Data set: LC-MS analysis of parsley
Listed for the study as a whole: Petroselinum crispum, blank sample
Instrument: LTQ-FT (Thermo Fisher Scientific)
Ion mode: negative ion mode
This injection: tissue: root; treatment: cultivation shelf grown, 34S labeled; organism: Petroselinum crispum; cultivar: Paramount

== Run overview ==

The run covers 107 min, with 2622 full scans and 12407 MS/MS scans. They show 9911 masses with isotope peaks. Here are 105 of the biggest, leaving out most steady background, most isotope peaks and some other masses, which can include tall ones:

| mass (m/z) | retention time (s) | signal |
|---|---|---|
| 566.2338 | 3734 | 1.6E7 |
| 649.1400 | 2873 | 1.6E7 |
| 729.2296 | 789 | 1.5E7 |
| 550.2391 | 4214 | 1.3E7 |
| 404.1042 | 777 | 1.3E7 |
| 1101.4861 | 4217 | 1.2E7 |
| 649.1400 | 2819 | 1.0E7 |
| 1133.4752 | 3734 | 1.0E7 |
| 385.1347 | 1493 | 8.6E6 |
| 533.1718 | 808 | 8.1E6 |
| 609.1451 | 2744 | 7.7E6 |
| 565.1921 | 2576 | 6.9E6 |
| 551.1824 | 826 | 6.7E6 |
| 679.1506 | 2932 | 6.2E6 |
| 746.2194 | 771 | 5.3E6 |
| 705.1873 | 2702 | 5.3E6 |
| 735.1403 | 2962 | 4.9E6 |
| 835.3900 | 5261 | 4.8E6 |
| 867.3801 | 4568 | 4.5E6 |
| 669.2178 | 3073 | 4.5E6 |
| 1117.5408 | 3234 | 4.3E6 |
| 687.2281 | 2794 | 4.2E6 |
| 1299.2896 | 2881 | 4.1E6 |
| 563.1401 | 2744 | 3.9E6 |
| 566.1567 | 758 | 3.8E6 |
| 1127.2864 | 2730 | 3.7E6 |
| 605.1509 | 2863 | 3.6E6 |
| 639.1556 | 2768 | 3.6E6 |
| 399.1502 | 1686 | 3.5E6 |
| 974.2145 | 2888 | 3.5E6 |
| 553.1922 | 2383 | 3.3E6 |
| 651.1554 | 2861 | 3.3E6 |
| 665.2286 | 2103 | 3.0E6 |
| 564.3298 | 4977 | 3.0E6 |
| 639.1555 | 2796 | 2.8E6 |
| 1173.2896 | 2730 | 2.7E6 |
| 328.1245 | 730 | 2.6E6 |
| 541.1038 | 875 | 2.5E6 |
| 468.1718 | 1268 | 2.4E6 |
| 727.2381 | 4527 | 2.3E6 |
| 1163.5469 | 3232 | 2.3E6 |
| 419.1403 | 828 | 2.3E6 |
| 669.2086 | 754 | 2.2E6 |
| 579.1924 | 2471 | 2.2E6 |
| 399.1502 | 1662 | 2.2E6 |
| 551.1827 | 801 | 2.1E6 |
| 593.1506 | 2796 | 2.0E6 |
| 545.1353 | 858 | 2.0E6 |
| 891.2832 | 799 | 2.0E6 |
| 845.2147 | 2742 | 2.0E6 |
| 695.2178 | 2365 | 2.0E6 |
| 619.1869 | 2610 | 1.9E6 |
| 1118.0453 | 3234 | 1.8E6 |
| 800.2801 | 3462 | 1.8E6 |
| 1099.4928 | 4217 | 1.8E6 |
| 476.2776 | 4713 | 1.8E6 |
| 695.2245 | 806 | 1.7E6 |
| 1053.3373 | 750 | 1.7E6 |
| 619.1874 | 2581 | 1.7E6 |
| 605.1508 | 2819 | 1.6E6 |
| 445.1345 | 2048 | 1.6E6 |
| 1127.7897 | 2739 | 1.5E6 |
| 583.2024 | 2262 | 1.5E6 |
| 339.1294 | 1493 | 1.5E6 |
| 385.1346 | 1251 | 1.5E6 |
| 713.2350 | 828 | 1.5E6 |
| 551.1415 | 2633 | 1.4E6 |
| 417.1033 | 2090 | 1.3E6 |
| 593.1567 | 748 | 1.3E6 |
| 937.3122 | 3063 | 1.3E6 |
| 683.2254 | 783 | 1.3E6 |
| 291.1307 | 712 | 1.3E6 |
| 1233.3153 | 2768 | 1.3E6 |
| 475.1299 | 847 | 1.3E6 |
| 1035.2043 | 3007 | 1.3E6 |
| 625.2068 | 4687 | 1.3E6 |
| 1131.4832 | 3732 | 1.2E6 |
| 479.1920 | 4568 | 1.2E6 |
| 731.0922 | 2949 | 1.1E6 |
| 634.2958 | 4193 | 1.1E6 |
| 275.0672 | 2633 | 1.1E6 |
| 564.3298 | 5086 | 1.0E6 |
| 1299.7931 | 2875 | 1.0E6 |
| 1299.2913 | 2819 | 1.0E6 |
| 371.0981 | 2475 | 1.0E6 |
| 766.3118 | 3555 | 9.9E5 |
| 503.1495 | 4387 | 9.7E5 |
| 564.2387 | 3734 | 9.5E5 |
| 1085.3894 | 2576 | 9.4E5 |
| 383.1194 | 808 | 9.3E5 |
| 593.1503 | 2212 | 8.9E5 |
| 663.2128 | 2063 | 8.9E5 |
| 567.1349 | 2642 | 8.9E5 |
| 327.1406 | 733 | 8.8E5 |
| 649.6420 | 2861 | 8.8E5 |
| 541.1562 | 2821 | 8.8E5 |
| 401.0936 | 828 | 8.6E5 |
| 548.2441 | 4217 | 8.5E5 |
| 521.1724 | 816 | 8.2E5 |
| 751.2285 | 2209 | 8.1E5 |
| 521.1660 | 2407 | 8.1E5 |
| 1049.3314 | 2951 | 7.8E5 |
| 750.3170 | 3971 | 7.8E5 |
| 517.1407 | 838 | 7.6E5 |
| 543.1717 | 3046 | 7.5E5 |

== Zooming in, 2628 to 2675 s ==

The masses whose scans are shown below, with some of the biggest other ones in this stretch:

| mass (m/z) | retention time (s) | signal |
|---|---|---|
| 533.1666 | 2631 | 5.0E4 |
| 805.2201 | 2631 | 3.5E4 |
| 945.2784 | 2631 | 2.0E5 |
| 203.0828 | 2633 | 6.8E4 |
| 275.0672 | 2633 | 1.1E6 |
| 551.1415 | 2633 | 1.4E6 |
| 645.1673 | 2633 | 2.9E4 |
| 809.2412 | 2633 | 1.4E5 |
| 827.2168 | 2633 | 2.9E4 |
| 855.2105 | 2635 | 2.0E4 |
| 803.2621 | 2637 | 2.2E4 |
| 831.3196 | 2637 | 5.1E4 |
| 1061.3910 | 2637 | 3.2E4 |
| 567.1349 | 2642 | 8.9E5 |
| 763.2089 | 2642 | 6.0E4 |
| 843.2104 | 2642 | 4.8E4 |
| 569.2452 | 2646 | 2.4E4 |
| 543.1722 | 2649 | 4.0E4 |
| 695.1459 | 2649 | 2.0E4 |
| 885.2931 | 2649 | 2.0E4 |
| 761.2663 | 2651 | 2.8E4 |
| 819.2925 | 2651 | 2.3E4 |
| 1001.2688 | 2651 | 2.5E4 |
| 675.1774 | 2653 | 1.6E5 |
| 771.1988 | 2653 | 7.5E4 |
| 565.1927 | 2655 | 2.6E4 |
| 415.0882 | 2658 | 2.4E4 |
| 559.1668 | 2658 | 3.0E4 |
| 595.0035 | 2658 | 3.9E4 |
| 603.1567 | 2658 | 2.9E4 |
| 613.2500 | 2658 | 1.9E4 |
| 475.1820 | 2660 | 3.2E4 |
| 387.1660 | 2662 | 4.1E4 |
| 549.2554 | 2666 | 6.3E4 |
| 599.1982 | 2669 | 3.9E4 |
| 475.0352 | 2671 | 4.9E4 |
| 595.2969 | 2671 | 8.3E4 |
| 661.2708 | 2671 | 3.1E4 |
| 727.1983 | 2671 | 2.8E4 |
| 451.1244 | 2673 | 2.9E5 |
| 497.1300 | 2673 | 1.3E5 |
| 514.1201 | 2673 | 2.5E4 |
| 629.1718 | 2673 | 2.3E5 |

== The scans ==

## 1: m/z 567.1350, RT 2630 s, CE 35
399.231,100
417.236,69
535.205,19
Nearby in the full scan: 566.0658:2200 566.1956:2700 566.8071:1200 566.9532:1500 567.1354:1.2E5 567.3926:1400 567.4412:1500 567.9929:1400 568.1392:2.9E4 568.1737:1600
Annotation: The ion is C25H27O15-. A better scan would help confirm this. Some main peaks are unassigned, so the spectrum may be mixed.

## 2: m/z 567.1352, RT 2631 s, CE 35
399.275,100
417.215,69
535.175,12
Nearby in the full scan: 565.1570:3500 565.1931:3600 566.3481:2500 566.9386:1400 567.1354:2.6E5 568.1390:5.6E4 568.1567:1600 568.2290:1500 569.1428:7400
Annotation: The ion is C25H27O15-. A better scan would help confirm this. Some main peaks are unassigned, so the spectrum may be mixed.

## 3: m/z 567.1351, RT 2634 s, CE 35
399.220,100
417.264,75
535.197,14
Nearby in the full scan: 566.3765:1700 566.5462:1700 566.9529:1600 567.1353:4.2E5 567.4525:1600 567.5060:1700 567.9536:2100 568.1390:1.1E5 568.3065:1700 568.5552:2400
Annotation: The ion is C25H27O15-. A better scan would help confirm this. Some main peaks are unassigned, so the spectrum may be mixed.

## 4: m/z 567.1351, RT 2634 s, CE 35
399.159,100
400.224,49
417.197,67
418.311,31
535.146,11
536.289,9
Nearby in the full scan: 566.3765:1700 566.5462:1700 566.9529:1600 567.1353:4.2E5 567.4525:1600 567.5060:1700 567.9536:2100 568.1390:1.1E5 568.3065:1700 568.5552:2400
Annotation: The ion is C25H27O15-. A better scan would help confirm this. Some main peaks are unassigned, so the spectrum may be mixed.

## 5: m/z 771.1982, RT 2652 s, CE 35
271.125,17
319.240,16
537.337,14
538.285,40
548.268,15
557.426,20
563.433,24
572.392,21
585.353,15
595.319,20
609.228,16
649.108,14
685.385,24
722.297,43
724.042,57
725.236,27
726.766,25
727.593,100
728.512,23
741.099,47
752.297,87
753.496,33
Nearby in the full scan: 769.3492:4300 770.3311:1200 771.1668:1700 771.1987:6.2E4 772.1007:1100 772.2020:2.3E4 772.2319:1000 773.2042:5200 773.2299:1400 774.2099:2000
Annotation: Tentative composition C33H39O21-. A better scan would help confirm this. Some main peaks are unassigned, so the spectrum may be mixed.

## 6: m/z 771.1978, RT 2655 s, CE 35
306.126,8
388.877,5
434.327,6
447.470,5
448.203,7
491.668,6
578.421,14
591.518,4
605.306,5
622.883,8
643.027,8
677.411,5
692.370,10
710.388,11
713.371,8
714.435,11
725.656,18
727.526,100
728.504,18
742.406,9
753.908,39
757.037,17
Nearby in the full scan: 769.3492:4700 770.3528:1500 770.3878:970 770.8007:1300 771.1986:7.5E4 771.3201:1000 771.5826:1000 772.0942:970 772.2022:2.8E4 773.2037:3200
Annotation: Tentative composition C33H39O21-. Some main peaks are unassigned, so the spectrum may be mixed.

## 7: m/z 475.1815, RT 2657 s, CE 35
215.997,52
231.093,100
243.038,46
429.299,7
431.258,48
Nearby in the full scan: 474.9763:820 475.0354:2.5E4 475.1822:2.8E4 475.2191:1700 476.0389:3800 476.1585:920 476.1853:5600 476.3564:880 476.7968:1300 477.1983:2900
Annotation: Tentative composition C19H32NaO12-. Another ion of the same compound would help confirm this. Some main peaks are unassigned, so the spectrum may be mixed. The spectrum may be mixed.

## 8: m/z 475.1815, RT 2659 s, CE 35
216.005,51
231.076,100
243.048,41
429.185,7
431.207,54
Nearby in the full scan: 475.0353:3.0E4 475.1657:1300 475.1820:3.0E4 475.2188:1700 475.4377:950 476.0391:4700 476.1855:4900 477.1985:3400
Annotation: Tentative composition C19H32NaO12-. Another ion of the same compound would help confirm this. Some main peaks are unassigned, so the spectrum may be mixed. The spectrum may be mixed.

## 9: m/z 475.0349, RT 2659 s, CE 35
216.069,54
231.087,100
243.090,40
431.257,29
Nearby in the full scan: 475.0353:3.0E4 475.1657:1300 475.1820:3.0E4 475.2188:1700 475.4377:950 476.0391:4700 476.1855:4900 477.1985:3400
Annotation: Formula candidates: C11H16N4O15P- 0.27. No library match. The spectrum may be mixed.

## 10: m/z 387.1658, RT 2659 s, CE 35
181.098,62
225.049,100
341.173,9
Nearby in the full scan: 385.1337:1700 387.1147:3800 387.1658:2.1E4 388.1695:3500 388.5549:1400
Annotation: The ion is C18H27O9-. A better scan would help confirm this. Some main peaks are unassigned, so the spectrum may be mixed.

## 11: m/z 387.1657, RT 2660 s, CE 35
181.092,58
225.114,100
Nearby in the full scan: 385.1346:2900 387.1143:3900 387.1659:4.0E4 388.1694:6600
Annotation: The ion is C18H27O9-.
Assigned peaks:
- 225.114 = C12H17O4-

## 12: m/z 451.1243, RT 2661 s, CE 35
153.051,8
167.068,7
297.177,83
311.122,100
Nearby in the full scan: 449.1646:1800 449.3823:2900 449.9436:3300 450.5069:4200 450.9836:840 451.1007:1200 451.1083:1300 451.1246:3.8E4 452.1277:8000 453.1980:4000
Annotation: Tentative composition C21H23O11-. A better scan would help confirm this. Some main peaks are unassigned, so the spectrum may be mixed.

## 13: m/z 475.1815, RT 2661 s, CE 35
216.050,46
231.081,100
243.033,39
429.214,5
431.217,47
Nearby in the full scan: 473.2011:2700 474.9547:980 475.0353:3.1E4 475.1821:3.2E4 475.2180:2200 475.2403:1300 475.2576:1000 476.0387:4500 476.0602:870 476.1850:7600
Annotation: Tentative composition C19H32NaO12-. Another ion of the same compound would help confirm this. The spectrum may be mixed.

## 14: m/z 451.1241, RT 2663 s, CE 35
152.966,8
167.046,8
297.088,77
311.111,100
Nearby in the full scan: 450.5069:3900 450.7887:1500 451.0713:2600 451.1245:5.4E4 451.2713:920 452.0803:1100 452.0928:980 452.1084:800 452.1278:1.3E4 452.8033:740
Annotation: Tentative composition C21H23O11-. A better scan would help confirm this.

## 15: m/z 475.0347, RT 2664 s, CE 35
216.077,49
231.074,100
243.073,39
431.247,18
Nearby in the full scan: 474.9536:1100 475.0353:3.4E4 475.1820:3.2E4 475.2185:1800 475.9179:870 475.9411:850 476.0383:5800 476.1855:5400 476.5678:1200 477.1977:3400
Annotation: No formula scored well. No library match. The spectrum may be mixed.

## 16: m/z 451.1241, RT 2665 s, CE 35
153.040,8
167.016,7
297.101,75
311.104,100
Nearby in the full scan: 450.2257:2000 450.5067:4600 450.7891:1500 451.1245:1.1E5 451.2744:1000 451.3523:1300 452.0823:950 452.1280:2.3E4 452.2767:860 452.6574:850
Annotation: Tentative composition C21H23O11-. A better scan would help confirm this. Some main peaks are unassigned, so the spectrum may be mixed.

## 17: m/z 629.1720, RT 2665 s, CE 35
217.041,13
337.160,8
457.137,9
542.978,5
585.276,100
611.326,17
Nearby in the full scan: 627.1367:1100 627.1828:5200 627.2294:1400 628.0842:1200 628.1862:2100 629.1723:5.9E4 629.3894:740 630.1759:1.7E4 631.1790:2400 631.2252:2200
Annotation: Tentative composition C27H33O17-. Some main peaks are unassigned, so the spectrum may be mixed.

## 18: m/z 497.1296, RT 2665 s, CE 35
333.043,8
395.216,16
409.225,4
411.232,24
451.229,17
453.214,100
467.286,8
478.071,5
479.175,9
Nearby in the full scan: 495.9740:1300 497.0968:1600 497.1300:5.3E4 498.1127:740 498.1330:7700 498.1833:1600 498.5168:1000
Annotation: Elutes with scan 12, and the two masses fit one molecule, C21H24O11, as [M-H]- there and [M+HCOO]- here. So this ion is probably C22H25O13-.

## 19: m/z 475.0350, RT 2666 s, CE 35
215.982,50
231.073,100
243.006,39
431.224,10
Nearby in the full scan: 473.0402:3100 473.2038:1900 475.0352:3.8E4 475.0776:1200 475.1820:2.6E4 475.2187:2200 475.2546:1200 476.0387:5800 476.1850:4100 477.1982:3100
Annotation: Formula candidates: C11H16N4O15P- 0.20. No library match.

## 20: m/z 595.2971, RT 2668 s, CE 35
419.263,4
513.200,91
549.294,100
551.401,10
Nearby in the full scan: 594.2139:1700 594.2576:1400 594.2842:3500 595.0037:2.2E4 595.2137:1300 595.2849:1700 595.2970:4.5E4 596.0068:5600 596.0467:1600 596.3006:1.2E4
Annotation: Tentative composition C27H47O14-. Some main peaks are unassigned, so the spectrum may be mixed.

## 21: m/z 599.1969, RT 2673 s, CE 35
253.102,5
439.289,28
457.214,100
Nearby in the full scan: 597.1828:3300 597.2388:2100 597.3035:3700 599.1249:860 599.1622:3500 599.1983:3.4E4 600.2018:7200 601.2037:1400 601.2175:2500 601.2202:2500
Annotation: Tentative composition C27H35O15-. A better scan would help confirm this. Some main peaks are unassigned, so the spectrum may be mixed.

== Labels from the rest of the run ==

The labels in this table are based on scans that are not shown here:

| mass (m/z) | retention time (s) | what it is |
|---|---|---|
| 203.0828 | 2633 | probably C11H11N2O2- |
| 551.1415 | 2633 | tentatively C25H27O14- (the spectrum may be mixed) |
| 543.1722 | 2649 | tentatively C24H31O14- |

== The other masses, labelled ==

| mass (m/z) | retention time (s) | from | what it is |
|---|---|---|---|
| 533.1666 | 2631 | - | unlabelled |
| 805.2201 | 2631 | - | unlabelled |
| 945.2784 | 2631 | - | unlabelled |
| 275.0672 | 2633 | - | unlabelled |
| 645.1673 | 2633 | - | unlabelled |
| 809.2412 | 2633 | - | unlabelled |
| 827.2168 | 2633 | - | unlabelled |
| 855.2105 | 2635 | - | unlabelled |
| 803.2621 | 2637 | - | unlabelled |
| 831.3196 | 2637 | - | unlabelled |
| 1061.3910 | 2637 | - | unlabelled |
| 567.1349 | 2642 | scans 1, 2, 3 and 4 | probably C25H27O15- (the spectrum may be mixed) |
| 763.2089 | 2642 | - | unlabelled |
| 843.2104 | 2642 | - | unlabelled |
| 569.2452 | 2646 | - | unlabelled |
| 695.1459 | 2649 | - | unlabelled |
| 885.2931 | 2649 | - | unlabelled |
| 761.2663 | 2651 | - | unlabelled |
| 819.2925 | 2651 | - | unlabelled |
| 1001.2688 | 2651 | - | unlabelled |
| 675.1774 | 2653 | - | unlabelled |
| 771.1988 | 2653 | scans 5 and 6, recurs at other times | tentatively C33H39O21- (the spectrum may be mixed) (perhaps background, or a peak's tail) |
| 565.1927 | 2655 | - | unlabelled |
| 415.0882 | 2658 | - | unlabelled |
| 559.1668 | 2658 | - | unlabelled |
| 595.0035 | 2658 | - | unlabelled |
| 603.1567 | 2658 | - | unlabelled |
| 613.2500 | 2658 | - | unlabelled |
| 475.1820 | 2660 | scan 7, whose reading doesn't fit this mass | unlabelled |
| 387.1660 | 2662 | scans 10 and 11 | probably C18H27O9- (the spectrum may be mixed) |
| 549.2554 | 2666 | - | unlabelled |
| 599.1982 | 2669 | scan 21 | tentatively C27H35O15- (the spectrum may be mixed) |
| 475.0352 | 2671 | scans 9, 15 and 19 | unlabelled |
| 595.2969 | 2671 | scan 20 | tentatively C27H47O14- (the spectrum may be mixed) |
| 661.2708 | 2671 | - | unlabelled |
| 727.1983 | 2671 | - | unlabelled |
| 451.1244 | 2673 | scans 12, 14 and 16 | tentatively C21H23O11- (the spectrum may be mixed), which with 497.1300 and 514.1201 fits [M-H]- of C21H24O11 |
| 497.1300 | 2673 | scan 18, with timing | probably [M+HCOO]- of the molecule that gives 451.1244 (tentatively C21H24O11) |
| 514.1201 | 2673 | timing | probably [M+NO3]- of the molecule that gives 451.1244 (tentatively C21H24O11) |
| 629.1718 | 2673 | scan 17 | tentatively C27H33O17- (the spectrum may be mixed) |

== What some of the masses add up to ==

- At 2673 s, 3 masses probably come from one molecule, C21H24O11: 451.1244 [M-H]-, 497.1300 [M+HCOO]- and 514.1201 [M+NO3]-.